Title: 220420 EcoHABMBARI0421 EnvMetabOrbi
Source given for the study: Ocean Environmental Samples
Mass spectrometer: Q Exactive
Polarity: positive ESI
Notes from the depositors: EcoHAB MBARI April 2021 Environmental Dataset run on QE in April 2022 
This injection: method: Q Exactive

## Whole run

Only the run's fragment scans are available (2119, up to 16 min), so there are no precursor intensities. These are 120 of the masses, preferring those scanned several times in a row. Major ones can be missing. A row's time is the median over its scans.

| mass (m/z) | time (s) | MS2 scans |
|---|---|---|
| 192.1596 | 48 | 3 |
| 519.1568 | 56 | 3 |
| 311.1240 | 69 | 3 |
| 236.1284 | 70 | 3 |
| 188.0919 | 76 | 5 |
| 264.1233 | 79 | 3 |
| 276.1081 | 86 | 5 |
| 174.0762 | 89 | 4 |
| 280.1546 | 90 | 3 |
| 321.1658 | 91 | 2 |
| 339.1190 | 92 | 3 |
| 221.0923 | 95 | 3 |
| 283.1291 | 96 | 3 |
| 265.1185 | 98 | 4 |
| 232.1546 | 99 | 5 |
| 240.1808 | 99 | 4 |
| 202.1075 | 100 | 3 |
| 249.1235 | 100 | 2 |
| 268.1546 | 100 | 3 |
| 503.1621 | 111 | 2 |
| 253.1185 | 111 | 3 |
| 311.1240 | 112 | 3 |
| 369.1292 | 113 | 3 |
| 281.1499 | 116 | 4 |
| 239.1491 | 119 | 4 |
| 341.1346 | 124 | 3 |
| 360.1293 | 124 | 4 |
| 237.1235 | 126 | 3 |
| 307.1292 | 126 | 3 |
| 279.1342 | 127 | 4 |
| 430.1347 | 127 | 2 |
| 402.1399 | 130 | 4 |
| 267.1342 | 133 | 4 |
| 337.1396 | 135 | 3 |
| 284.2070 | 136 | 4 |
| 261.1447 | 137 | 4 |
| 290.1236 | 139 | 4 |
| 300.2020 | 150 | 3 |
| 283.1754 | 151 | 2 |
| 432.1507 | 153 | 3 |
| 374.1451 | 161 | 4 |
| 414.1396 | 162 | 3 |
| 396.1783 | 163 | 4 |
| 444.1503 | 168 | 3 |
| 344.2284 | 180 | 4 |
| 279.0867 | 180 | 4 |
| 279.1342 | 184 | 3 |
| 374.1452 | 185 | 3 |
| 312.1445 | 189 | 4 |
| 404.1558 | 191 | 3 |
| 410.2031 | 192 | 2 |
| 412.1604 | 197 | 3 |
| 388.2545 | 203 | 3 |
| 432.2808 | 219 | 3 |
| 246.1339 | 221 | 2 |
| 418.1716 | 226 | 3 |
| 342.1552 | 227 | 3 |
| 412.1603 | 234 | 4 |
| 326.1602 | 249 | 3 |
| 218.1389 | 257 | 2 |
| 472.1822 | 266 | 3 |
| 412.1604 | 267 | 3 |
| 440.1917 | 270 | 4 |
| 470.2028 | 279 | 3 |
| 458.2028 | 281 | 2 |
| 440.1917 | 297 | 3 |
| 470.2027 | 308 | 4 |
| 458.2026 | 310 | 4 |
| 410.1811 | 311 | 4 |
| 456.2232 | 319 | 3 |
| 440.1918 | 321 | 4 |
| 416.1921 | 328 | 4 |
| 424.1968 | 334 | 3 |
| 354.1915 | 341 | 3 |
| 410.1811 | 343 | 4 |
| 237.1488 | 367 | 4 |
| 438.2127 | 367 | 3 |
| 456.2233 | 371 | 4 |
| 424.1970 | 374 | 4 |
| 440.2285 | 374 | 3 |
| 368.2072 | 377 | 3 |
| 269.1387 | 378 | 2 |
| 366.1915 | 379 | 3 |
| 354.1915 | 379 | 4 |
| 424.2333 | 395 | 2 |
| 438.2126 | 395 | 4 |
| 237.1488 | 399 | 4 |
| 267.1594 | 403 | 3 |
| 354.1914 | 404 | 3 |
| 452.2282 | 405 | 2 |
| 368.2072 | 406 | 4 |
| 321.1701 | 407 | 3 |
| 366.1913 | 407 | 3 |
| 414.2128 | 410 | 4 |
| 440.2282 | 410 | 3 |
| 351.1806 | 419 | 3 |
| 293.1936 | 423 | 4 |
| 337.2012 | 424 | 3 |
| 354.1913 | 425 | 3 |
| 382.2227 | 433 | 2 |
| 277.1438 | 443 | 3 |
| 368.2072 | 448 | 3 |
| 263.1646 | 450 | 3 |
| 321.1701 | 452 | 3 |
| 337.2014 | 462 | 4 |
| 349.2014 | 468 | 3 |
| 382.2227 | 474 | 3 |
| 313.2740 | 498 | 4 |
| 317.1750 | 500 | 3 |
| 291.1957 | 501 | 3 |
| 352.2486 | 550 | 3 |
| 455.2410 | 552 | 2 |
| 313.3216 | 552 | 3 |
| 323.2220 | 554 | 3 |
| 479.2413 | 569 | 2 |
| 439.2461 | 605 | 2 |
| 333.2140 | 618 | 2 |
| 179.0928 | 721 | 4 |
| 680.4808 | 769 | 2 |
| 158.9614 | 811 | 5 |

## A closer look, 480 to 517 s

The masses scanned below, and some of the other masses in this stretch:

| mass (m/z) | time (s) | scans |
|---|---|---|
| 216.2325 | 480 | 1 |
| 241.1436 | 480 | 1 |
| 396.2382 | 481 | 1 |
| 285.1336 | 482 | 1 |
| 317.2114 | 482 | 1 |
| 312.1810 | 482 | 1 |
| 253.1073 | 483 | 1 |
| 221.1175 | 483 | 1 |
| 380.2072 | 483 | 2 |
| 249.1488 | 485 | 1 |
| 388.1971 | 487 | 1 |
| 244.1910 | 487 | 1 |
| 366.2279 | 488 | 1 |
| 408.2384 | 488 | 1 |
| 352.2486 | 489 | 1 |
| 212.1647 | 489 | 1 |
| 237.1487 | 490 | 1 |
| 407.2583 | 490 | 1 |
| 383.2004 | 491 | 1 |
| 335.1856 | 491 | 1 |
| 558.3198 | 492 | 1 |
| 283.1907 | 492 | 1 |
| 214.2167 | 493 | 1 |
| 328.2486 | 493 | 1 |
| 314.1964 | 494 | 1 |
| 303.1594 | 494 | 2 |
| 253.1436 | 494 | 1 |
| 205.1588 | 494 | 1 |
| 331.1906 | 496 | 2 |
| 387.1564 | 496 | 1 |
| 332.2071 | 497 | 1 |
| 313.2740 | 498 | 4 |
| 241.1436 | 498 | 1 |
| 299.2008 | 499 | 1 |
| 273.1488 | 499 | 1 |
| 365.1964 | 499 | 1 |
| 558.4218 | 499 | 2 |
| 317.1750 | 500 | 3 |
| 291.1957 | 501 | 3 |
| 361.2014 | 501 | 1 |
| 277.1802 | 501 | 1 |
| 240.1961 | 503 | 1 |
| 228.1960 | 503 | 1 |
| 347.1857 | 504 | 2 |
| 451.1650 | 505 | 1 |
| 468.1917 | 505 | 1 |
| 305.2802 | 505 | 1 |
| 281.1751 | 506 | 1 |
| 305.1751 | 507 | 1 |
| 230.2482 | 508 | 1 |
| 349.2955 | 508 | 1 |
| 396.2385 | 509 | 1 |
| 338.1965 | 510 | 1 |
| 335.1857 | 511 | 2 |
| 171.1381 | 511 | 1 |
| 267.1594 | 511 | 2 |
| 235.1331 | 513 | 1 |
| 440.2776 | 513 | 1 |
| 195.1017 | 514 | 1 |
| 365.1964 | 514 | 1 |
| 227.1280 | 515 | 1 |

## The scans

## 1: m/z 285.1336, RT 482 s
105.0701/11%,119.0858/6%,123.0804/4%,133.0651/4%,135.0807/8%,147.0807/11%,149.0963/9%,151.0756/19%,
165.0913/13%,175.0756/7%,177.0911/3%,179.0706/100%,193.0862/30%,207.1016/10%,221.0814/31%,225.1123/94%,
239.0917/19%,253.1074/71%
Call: Likely formula C14H20O6 ([M+H]+, ion C14H21O6+).
Peak assignments:
  m/z 253.1074 C13H17O5+ (loss of CH4O)
  m/z 239.0917 C12H15O5+ (loss of C2H6O)
  m/z 225.1123 C12H17O4+ (loss of C2H4O2)
  m/z 221.0814 C12H13O4+
  m/z 207.1016 C12H15O3+ (loss of C2H6O3)
  m/z 193.0862 C11H13O3+ (loss of C3H8O3)
  m/z 179.0706 C10H11O3+
  m/z 175.0756 C11H11O2+
  m/z 165.0913 C10H13O2+
  m/z 151.0756 C9H11O2+
  m/z 149.0963 C10H13O+
  m/z 147.0807 C10H11O+
  m/z 135.0807 C9H11O+
  m/z 133.0651 C9H9O+
  m/z 119.0858 C9H11+
  m/z 105.0701 C8H9+

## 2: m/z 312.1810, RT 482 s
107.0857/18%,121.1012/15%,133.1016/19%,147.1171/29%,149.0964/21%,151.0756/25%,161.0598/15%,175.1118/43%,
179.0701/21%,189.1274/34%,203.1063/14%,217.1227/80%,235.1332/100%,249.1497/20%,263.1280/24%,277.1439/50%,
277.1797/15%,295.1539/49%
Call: Likely formula C16H22O5 ([M+NH4]+, ion C16H26NO5+).
Peak assignments:
  m/z 295.1539 C16H23O5+ (loss of NH3)
  m/z 277.1439 C16H21O4+ (loss of H2O + NH3)
  m/z 263.1280 C15H19O4+
  m/z 249.1497 C15H21O3+ (loss of CH5NO2)
  m/z 235.1332 C14H19O3+ (loss of C2H7NO2)
  m/z 217.1227 C14H17O2+
  m/z 203.1063 C13H15O2+
  m/z 189.1274 C13H17O+
  m/z 179.0701 C10H11O3+
  m/z 175.1118 C12H15O+
  m/z 161.0598 C10H9O2+
  m/z 151.0756 C9H11O2+
  m/z 149.0964 C10H13O+
  m/z 147.1171 C11H15+
  m/z 133.1016 C10H13+
  m/z 121.1012 C9H13+
  m/z 107.0857 C8H11+

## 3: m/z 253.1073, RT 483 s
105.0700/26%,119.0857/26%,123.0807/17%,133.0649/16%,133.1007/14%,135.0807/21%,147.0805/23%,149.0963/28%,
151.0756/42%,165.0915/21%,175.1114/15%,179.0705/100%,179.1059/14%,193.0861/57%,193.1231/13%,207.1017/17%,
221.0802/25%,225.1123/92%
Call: Ion formula C13H17O5+; adduct and structure open.
Peak assignments:
  m/z 225.1123 C12H17O4+ (loss of CO)
  m/z 221.0802 C12H13O4+ (loss of CH4O)
  m/z 207.1017 C12H15O3+ (loss of CH2O2)
  m/z 193.0861 C11H13O3+ (loss of C2H4O2)
  m/z 179.0705 C10H11O3+ (loss of C3H6O2)
  m/z 175.1114 C12H15O+ (loss of CH2O4)
  m/z 165.0915 C10H13O2+ (loss of C3H4O3)
  m/z 151.0756 C9H11O2+
  m/z 149.0963 C10H13O+
  m/z 147.0805 C10H11O+
  m/z 135.0807 C9H11O+
  m/z 133.1007 C10H13+
  m/z 133.0649 C9H9O+
  m/z 123.0807 C8H11O+
  m/z 119.0857 C9H11+
  m/z 105.0700 C8H9+

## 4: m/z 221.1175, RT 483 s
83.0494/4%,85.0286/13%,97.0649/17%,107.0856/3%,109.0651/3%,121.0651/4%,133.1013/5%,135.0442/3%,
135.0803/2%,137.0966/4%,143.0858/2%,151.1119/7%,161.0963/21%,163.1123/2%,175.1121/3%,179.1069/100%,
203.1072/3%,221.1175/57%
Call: Ion formula C13H17O3+; adduct and structure open.
Peak assignments:
  m/z 221.1175 C13H17O3+ (precursor)
  m/z 179.1069 C11H15O2+ (loss of C2H2O)
  m/z 161.0963 C11H13O+ (loss of C2H4O2)
  m/z 151.1119 C10H15O+ (loss of C3H2O2)
  m/z 133.1013 C10H13+ (loss of C3H4O3)
  m/z 121.0651 C8H9O+
  m/z 97.0649 C6H9O+
  m/z 85.0286 C4H5O2+

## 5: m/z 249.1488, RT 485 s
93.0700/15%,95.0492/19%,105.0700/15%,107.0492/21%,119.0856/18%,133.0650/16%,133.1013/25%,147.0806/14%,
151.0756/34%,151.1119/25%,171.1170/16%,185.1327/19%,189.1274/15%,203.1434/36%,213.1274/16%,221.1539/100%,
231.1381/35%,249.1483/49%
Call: Ion formula C15H21O3+; adduct and structure open.
Peak assignments:
  m/z 249.1483 C15H21O3+ (precursor)
  m/z 231.1381 C15H19O2+ (loss of H2O)
  m/z 221.1539 C14H21O2+ (loss of CO)
  m/z 213.1274 C15H17O+ (loss of 2 H2O)
  m/z 203.1434 C14H19O+ (loss of CH2O2)
  m/z 189.1274 C13H17O+ (loss of C2H4O2)
  m/z 185.1327 C14H17+ (loss of CH2O2 + H2O)
  m/z 171.1170 C13H15+ (loss of C2H6O3)
  m/z 151.1119 C10H15O+ (loss of C5H6O2)
  m/z 151.0756 C9H11O2+ (loss of C6H10O)
  m/z 147.0806 C10H11O+
  m/z 133.1013 C10H13+
  m/z 133.0650 C9H9O+
  m/z 119.0856 C9H11+
  m/z 107.0492 C7H7O+
  m/z 105.0700 C8H9+
  m/z 95.0492 C6H7O+
  m/z 93.0700 C7H9+

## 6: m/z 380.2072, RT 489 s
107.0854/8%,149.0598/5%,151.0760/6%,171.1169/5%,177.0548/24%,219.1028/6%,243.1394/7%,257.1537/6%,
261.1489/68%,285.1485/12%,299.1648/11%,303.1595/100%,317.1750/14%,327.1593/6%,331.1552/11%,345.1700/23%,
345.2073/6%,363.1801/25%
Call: Likely formula C20H26O6 ([M+NH4]+, ion C20H30NO6+).
Peak assignments:
  m/z 363.1801 C20H27O6+ (loss of NH3)
  m/z 345.1700 C20H25O5+ (loss of H2O + NH3)
  m/z 331.1552 C19H23O5+
  m/z 327.1593 C20H23O4+ (loss of 2 H2O + NH3)
  m/z 317.1750 C19H25O4+ (loss of CH5NO2)
  m/z 303.1595 C18H23O4+ (loss of C2H7NO2)
  m/z 299.1648 C19H23O3+
  m/z 285.1485 C18H21O3+
  m/z 261.1489 C16H21O3+
  m/z 257.1537 C17H21O2+
  m/z 219.1028 C13H15O3+
  m/z 177.0548 C10H9O3+
  m/z 171.1169 C13H15+
  m/z 151.0760 C9H11O2+
  m/z 149.0598 C9H9O2+
  m/z 107.0854 C8H11+

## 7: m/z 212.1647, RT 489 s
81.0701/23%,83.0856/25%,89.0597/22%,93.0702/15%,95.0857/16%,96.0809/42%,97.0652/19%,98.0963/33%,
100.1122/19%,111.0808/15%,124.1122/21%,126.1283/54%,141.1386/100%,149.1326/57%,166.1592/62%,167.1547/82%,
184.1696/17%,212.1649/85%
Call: Ion formula C12H22NO2+; adduct and structure open.
Peak assignments:
  m/z 212.1649 C12H22NO2+ (precursor)
  m/z 184.1696 C11H22NO+ (loss of CO)
  m/z 166.1592 C11H20N+ (loss of CH2O2)
  m/z 149.1326 C11H17+ (loss of CH5NO2)
  m/z 126.1283 C8H16N+ (loss of C4H6O2)
  m/z 124.1122 C8H14N+ (loss of C4H8O2)
  m/z 111.0808 C7H11O+
  m/z 100.1122 C6H14N+
  m/z 98.0963 C6H12N+
  m/z 97.0652 C6H9O+
  m/z 96.0809 C6H10N+
  m/z 95.0857 C7H11+
  m/z 93.0702 C7H9+
  m/z 83.0856 C6H11+
  m/z 81.0701 C6H9+

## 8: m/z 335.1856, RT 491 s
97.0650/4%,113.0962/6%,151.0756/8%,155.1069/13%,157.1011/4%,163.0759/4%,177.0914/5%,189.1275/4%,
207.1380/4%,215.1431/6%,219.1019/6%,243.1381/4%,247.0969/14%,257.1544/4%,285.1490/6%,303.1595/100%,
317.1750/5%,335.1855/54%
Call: Ion formula C19H27O5+; adduct and structure open.
Peak assignments:
  m/z 335.1855 C19H27O5+ (precursor)
  m/z 317.1750 C19H25O4+ (loss of H2O)
  m/z 303.1595 C18H23O4+ (loss of CH4O)
  m/z 285.1490 C18H21O3+
  m/z 247.0969 C14H15O4+ (loss of C5H12O)
  m/z 243.1381 C16H19O2+ (loss of C3H8O3)
  m/z 219.1019 C13H15O3+
  m/z 215.1431 C15H19O+
  m/z 207.1380 C13H19O2+
  m/z 177.0914 C11H13O2+
  m/z 155.1069 C9H15O2+
  m/z 151.0756 C9H11O2+
  m/z 113.0962 C7H13O+
  m/z 97.0650 C6H9O+

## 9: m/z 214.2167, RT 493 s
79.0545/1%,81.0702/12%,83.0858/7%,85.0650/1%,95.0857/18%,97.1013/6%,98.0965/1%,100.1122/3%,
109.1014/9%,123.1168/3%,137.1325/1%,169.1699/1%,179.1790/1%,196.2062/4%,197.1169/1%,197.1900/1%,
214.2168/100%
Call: Likely formula C13H27NO ([M+H]+, ion C13H28NO+).
Candidates for C13H27NO [M+H]+, with the chance of each:
  2-aminotridec-4-en-1-ol, CCCCCCCCC=CCC(N)CO, p=23%
  13-aminotridecan-2-one, CC(=O)CCCCCCCCCCCN, p=13%
  11-(oxiran-2-yl)undecan-1-amine, NCCCCCCCCCCCC1CO1, p=8%
  none of these, p=56%
Peak assignments:
  m/z 214.2168 C13H28NO+ (precursor)
  m/z 196.2062 C13H26N+ (loss of H2O)
  m/z 137.1325 C10H17+
  m/z 109.1014 C8H13+
  m/z 100.1122 C6H14N+
  m/z 97.1013 C7H13+
  m/z 95.0857 C7H11+
  m/z 83.0858 C6H11+
  m/z 81.0702 C6H9+

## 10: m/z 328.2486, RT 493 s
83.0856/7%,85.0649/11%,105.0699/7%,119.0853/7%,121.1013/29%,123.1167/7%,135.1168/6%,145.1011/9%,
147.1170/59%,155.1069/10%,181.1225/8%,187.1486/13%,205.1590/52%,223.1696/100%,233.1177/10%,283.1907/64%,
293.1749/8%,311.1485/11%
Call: Likely formula C18H30O4 ([M+NH4]+, ion C18H34NO4+).
Peak assignments:
  m/z 283.1907 C16H27O4+ (loss of C2H7N)
  m/z 223.1696 C14H23O2+
  m/z 181.1225 C11H17O2+
  m/z 155.1069 C9H15O2+
  m/z 147.1170 C11H15+
  m/z 145.1011 C11H13+
  m/z 135.1168 C10H15+
  m/z 123.1167 C9H15+
  m/z 121.1013 C9H13+
  m/z 119.0853 C9H11+
  m/z 105.0699 C8H9+
  m/z 85.0649 C5H9O+
  m/z 83.0856 C6H11+

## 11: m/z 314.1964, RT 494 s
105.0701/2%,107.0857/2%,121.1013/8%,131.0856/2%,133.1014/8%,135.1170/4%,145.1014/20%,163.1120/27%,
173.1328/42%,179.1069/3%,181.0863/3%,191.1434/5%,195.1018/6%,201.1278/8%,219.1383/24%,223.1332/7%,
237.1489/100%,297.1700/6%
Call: Ion formula C16H28NO5+; adduct and structure open.
Peak assignments:
  m/z 297.1700 C16H25O5+ (loss of NH3)
  m/z 237.1489 C14H21O3+ (loss of C2H7NO2)
  m/z 223.1332 C13H19O3+ (loss of C3H9NO2)
  m/z 219.1383 C14H19O2+
  m/z 201.1278 C14H17O+
  m/z 195.1018 C11H15O3+
  m/z 191.1434 C13H19O+
  m/z 173.1328 C13H17+
  m/z 163.1120 C11H15O+
  m/z 145.1014 C11H13+
  m/z 135.1170 C10H15+
  m/z 133.1014 C10H13+
  m/z 121.1013 C9H13+

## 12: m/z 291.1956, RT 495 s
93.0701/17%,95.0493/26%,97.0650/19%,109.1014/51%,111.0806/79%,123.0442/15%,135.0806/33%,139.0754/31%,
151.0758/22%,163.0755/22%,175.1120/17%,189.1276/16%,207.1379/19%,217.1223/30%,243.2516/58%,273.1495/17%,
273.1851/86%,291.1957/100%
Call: Likely formula C18H26O3 ([M+H]+, ion C18H27O3+).
Peak assignments:
  m/z 291.1957 C18H27O3+ (precursor)
  m/z 273.1851 C18H25O2+ (loss of H2O)
  m/z 217.1223 C14H17O2+ (loss of C4H10O)
  m/z 207.1379 C13H19O2+ (loss of C5H8O)
  m/z 189.1276 C13H17O+
  m/z 175.1120 C12H15O+
  m/z 163.0755 C10H11O2+
  m/z 151.0758 C9H11O2+
  m/z 139.0754 C8H11O2+
  m/z 135.0806 C9H11O+
  m/z 123.0442 C7H7O2+
  m/z 111.0806 C7H11O+
  m/z 109.1014 C8H13+
  m/z 97.0650 C6H9O+
  m/z 95.0493 C6H7O+
  m/z 93.0701 C7H9+

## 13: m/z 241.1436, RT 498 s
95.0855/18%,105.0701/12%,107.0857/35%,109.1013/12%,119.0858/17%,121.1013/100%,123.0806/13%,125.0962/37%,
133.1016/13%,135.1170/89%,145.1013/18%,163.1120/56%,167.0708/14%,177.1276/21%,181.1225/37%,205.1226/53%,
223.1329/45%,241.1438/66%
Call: Likely formula C13H20O4 ([M+H]+, ion C13H21O4+).
Peak assignments:
  m/z 241.1438 C13H21O4+ (precursor)
  m/z 223.1329 C13H19O3+ (loss of H2O)
  m/z 205.1226 C13H17O2+ (loss of 2 H2O)
  m/z 181.1225 C11H17O2+ (loss of C2H4O2)
  m/z 177.1276 C12H17O+ (loss of CH2O2 + H2O)
  m/z 167.0708 C9H11O3+ (loss of C4H10O)
  m/z 163.1120 C11H15O+ (loss of C2H6O3)
  m/z 145.1013 C11H13+
  m/z 135.1170 C10H15+
  m/z 133.1016 C10H13+
  m/z 125.0962 C8H13O+
  m/z 123.0806 C8H11O+
  m/z 121.1013 C9H13+
  m/z 119.0858 C9H11+
  m/z 109.1013 C8H13+
  m/z 107.0857 C8H11+
  m/z 105.0701 C8H9+
  m/z 95.0855 C7H11+

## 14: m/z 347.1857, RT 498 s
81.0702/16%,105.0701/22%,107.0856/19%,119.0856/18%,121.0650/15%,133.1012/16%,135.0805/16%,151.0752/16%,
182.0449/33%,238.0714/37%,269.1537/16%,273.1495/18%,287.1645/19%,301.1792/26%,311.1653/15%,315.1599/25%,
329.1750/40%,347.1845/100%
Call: Ion formula C20H27O5+; adduct and structure open.
Peak assignments:
  m/z 347.1845 C20H27O5+ (precursor)
  m/z 329.1750 C20H25O4+ (loss of H2O)
  m/z 315.1599 C19H23O4+ (loss of CH4O)
  m/z 311.1653 C20H23O3+ (loss of 2 H2O)
  m/z 287.1645 C18H23O3+ (loss of C2H4O2)
  m/z 273.1495 C17H21O3+ (loss of C3H6O2)
  m/z 269.1537 C18H21O2+ (loss of C2H6O3)
  m/z 151.0752 C9H11O2+
  m/z 135.0805 C9H11O+
  m/z 133.1012 C10H13+
  m/z 121.0650 C8H9O+
  m/z 119.0856 C9H11+
  m/z 107.0856 C8H11+
  m/z 105.0701 C8H9+
  m/z 81.0702 C6H9+

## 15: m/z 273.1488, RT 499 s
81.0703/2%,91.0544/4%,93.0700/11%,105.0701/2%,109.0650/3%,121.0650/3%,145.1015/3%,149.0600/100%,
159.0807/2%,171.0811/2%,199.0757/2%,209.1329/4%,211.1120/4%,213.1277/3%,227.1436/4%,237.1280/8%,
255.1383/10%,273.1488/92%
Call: Ion formula C17H21O3+; adduct and structure open.
Peak assignments:
  m/z 273.1488 C17H21O3+ (precursor)
  m/z 255.1383 C17H19O2+ (loss of H2O)
  m/z 237.1280 C17H17O+ (loss of 2 H2O)
  m/z 149.0600 C9H9O2+
  m/z 93.0700 C7H9+

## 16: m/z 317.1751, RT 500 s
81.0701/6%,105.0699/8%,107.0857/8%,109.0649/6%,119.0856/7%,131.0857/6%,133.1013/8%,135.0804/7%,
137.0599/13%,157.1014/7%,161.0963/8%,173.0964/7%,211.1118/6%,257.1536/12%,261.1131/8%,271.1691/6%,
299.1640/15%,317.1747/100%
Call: Ion formula C19H25O4+; adduct and structure open.
Peak assignments:
  m/z 317.1747 C19H25O4+ (precursor)
  m/z 299.1640 C19H23O3+ (loss of H2O)
  m/z 271.1691 C18H23O2+ (loss of CH2O2)
  m/z 261.1131 C15H17O4+ (loss of C4H8)
  m/z 257.1536 C17H21O2+ (loss of C2H4O2)
  m/z 211.1118 C15H15O+
  m/z 173.0964 C12H13O+
  m/z 161.0963 C11H13O+
  m/z 157.1014 C12H13+
  m/z 137.0599 C8H9O2+
  m/z 135.0804 C9H11O+
  m/z 133.1013 C10H13+
  m/z 131.0857 C10H11+
  m/z 119.0856 C9H11+
  m/z 109.0649 C7H9O+
  m/z 107.0857 C8H11+
  m/z 105.0699 C8H9+
  m/z 81.0701 C6H9+

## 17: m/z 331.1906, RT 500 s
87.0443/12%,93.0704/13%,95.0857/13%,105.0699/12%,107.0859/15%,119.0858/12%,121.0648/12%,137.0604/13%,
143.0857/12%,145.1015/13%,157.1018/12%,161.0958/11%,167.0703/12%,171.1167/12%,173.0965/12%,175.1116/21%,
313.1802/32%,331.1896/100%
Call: Ion formula C20H27O4+; adduct and structure open.
Peak assignments:
  m/z 331.1896 C20H27O4+ (precursor)
  m/z 313.1802 C20H25O3+ (loss of H2O)
  m/z 175.1116 C12H15O+
  m/z 173.0965 C12H13O+
  m/z 171.1167 C13H15+
  m/z 167.0703 C9H11O3+
  m/z 161.0958 C11H13O+
  m/z 157.1018 C12H13+
  m/z 145.1015 C11H13+
  m/z 143.0857 C11H11+
  m/z 137.0604 C8H9O2+
  m/z 121.0648 C8H9O+
  m/z 119.0858 C9H11+
  m/z 107.0859 C8H11+
  m/z 105.0699 C8H9+
  m/z 95.0857 C7H11+
  m/z 93.0704 C7H9+
  m/z 87.0443 C4H7O2+

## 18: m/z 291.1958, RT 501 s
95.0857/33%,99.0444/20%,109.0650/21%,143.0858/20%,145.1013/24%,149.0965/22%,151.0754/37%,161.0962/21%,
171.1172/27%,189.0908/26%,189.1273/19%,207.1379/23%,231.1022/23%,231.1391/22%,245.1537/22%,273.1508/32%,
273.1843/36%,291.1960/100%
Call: Ion formula C18H27O3+; adduct and structure open.
Peak assignments:
  m/z 291.1960 C18H27O3+ (precursor)
  m/z 273.1843 C18H25O2+ (loss of H2O)
  m/z 245.1537 C16H21O2+ (loss of C2H6O)
  m/z 231.1391 C15H19O2+ (loss of C3H8O)
  m/z 207.1379 C13H19O2+ (loss of C5H8O)
  m/z 189.1273 C13H17O+
  m/z 189.0908 C12H13O2+
  m/z 171.1172 C13H15+
  m/z 161.0962 C11H13O+
  m/z 151.0754 C9H11O2+
  m/z 149.0965 C10H13O+
  m/z 145.1013 C11H13+
  m/z 143.0858 C11H11+
  m/z 109.0650 C7H9O+
  m/z 99.0444 C5H7O2+
  m/z 95.0857 C7H11+

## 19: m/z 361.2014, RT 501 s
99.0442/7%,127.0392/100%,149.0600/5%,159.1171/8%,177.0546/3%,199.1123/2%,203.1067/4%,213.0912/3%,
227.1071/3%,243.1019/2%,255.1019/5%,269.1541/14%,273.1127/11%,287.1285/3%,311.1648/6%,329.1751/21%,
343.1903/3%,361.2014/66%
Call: Ion formula C21H29O5+; adduct and structure open.
Peak assignments:
  m/z 361.2014 C21H29O5+ (precursor)
  m/z 329.1751 C20H25O4+ (loss of CH4O)
  m/z 311.1648 C20H23O3+
  m/z 273.1127 C16H17O4+ (loss of C5H12O)
  m/z 269.1541 C18H21O2+ (loss of C3H8O3)
  m/z 203.1067 C13H15O2+
  m/z 159.1171 C12H15+
  m/z 149.0600 C9H9O2+
  m/z 127.0392 C6H7O3+
  m/z 99.0442 C5H7O2+

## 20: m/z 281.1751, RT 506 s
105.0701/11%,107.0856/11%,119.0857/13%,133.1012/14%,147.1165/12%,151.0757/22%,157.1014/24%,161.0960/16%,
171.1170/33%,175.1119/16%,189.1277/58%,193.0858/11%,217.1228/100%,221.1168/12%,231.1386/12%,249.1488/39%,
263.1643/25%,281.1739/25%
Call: Ion formula C16H25O4+; adduct and structure open.
Peak assignments:
  m/z 281.1739 C16H25O4+ (precursor)
  m/z 263.1643 C16H23O3+ (loss of H2O)
  m/z 249.1488 C15H21O3+ (loss of CH4O)
  m/z 231.1386 C15H19O2+
  m/z 221.1168 C13H17O3+ (loss of C3H8O)
  m/z 217.1228 C14H17O2+
  m/z 193.0858 C11H13O3+ (loss of C5H12O)
  m/z 189.1277 C13H17O+ (loss of C3H8O3)
  m/z 175.1119 C12H15O+
  m/z 171.1170 C13H15+
  m/z 161.0960 C11H13O+
  m/z 151.0757 C9H11O2+
  m/z 147.1165 C11H15+
  m/z 133.1012 C10H13+
  m/z 119.0857 C9H11+
  m/z 107.0856 C8H11+
  m/z 105.0701 C8H9+

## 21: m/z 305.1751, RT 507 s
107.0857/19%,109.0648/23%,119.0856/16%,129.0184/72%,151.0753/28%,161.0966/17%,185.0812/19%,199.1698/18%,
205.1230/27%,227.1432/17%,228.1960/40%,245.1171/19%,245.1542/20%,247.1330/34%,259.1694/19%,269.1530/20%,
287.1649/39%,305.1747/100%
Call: Ion formula C18H25O4+; adduct and structure open.
Peak assignments:
  m/z 305.1747 C18H25O4+ (precursor)
  m/z 287.1649 C18H23O3+ (loss of H2O)
  m/z 259.1694 C17H23O2+ (loss of CH2O2)
  m/z 247.1330 C15H19O3+ (loss of C3H6O)
  m/z 245.1542 C16H21O2+ (loss of C2H4O2)
  m/z 245.1171 C15H17O3+ (loss of C3H8O)
  m/z 227.1432 C16H19O+ (loss of C2H6O3)
  m/z 205.1230 C13H17O2+
  m/z 185.0812 C9H13O4+
  m/z 161.0966 C11H13O+
  m/z 151.0753 C9H11O2+
  m/z 129.0184 C5H5O4+
  m/z 119.0856 C9H11+
  m/z 109.0648 C7H9O+
  m/z 107.0857 C8H11+

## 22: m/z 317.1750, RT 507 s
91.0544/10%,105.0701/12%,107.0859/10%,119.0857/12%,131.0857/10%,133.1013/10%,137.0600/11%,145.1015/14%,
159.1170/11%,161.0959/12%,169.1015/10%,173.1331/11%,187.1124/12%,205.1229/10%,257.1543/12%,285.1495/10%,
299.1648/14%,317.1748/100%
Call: Ion formula C19H25O4+; adduct and structure open.
Peak assignments:
  m/z 317.1748 C19H25O4+ (precursor)
  m/z 299.1648 C19H23O3+ (loss of H2O)
  m/z 285.1495 C18H21O3+ (loss of CH4O)
  m/z 257.1543 C17H21O2+ (loss of C2H4O2)
  m/z 205.1229 C13H17O2+
  m/z 187.1124 C13H15O+
  m/z 173.1331 C13H17+
  m/z 169.1015 C13H13+
  m/z 161.0959 C11H13O+
  m/z 159.1170 C12H15+
  m/z 145.1015 C11H13+
  m/z 137.0600 C8H9O2+
  m/z 133.1013 C10H13+
  m/z 131.0857 C10H11+
  m/z 119.0857 C9H11+
  m/z 107.0859 C8H11+
  m/z 105.0701 C8H9+
  m/z 91.0544 C7H7+

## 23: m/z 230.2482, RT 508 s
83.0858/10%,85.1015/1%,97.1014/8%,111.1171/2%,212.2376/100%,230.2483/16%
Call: Likely formula C14H31NO ([M+H]+, ion C14H32NO+).
Peak assignments:
  m/z 230.2483 C14H32NO+ (precursor)
  m/z 212.2376 C14H30N+ (loss of H2O)
  m/z 97.1014 C7H13+
  m/z 83.0858 C6H11+

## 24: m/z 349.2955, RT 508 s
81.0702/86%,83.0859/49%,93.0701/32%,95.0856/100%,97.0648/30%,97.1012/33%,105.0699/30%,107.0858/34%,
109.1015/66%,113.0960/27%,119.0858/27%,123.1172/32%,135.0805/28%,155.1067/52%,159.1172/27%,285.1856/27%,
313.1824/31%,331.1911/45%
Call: Likely formula C19H40O5 ([M+H]+, ion C19H41O5+).
Peak assignments:
  m/z 159.1172 C12H15+
  m/z 155.1067 C9H15O2+
  m/z 135.0805 C9H11O+
  m/z 123.1172 C9H15+
  m/z 119.0858 C9H11+
  m/z 113.0960 C7H13O+
  m/z 109.1015 C8H13+
  m/z 107.0858 C8H11+
  m/z 105.0699 C8H9+
  m/z 97.1012 C7H13+
  m/z 97.0648 C6H9O+
  m/z 95.0856 C7H11+
  m/z 93.0701 C7H9+
  m/z 83.0859 C6H11+
  m/z 81.0702 C6H9+

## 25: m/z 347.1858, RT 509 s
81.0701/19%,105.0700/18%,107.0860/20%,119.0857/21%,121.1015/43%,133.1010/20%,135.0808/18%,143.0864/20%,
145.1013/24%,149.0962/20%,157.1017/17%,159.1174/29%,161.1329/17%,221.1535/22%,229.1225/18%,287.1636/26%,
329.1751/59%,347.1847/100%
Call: Ion formula C20H27O5+; adduct and structure open.
Peak assignments:
  m/z 347.1847 C20H27O5+ (precursor)
  m/z 329.1751 C20H25O4+ (loss of H2O)
  m/z 229.1225 C15H17O2+
  m/z 221.1535 C14H21O2+
  m/z 161.1329 C12H17+
  m/z 159.1174 C12H15+
  m/z 157.1017 C12H13+
  m/z 149.0962 C10H13O+
  m/z 145.1013 C11H13+
  m/z 143.0864 C11H11+
  m/z 135.0808 C9H11O+
  m/z 133.1010 C10H13+
  m/z 121.1015 C9H13+
  m/z 119.0857 C9H11+
  m/z 107.0860 C8H11+
  m/z 105.0700 C8H9+
  m/z 81.0701 C6H9+

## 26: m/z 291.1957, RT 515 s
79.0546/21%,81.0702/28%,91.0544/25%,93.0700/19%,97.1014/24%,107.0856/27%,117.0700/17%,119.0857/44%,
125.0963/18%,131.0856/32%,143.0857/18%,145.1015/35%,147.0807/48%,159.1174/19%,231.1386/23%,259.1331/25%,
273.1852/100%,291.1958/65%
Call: Ion formula C18H27O3+; adduct and structure open.
Peak assignments:
  m/z 291.1958 C18H27O3+ (precursor)
  m/z 273.1852 C18H25O2+ (loss of H2O)
  m/z 231.1386 C15H19O2+ (loss of C3H8O)
  m/z 159.1174 C12H15+
  m/z 147.0807 C10H11O+
  m/z 145.1015 C11H13+
  m/z 143.0857 C11H11+
  m/z 131.0856 C10H11+
  m/z 125.0963 C8H13O+
  m/z 119.0857 C9H11+
  m/z 117.0700 C9H9+
  m/z 107.0856 C8H11+
  m/z 97.1014 C7H13+
  m/z 93.0700 C7H9+
  m/z 91.0544 C7H7+
  m/z 81.0702 C6H9+
  m/z 79.0546 C6H7+

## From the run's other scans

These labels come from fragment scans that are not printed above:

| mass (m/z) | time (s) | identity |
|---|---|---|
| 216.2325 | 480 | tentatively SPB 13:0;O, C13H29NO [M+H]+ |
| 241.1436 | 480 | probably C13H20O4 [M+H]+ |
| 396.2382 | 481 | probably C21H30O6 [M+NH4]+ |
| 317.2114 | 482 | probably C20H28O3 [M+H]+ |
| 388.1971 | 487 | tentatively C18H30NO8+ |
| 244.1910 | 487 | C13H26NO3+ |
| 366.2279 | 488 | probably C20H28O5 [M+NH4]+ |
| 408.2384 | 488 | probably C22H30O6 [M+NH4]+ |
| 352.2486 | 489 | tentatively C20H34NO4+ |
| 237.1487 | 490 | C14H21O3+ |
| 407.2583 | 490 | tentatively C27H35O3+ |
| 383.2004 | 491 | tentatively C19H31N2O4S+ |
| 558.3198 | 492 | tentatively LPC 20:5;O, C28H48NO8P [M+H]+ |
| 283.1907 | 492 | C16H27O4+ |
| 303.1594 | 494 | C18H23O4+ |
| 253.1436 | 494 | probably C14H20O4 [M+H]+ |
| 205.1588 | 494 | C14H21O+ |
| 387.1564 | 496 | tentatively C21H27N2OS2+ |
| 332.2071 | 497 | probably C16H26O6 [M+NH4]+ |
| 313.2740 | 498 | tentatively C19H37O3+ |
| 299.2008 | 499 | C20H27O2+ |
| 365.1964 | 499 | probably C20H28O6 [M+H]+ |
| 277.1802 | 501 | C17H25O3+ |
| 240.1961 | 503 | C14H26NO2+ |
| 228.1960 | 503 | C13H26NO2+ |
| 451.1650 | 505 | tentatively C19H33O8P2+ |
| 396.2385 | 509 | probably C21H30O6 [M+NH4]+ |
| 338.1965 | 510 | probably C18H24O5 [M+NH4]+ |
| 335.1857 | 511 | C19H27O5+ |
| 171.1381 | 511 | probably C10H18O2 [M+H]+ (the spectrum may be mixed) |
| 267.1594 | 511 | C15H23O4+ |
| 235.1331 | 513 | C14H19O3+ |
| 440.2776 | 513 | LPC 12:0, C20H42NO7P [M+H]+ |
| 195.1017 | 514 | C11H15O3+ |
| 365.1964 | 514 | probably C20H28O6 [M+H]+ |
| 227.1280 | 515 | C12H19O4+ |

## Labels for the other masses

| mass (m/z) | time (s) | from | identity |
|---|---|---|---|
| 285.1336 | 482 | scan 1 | probably C14H20O6 [M+H]+ |
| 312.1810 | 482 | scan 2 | probably C16H22O5 [M+NH4]+ |
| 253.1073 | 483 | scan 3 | C13H17O5+ |
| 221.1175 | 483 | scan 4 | C13H17O3+ |
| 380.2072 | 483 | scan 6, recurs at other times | probably C20H26O6 [M+NH4]+ (perhaps background, or a peak's tail) |
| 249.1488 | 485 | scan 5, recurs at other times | C15H21O3+ (perhaps background, or a peak's tail) |
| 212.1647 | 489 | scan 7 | C12H22NO2+ |
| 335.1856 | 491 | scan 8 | C19H27O5+ |
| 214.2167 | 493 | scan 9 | probably C13H27NO [M+H]+ |
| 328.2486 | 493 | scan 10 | probably C18H30O4 [M+NH4]+ |
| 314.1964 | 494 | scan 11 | C16H28NO5+ |
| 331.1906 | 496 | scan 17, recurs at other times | C20H27O4+ (perhaps background, or a peak's tail) |
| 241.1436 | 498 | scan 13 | probably C13H20O4 [M+H]+ |
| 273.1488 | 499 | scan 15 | C17H21O3+ |
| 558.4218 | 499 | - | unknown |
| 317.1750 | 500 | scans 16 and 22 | C19H25O4+ |
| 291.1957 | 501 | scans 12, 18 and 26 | probably C18H26O3 [M+H]+ |
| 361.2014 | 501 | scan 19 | C21H29O5+ |
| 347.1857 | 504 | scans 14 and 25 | C20H27O5+ |
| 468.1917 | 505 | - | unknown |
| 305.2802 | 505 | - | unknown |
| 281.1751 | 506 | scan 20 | C16H25O4+ |
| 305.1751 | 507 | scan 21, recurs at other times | C18H25O4+ (perhaps background, or a peak's tail) |
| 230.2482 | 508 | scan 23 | probably C14H31NO [M+H]+ |
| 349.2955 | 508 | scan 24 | probably C19H40O5 [M+H]+ |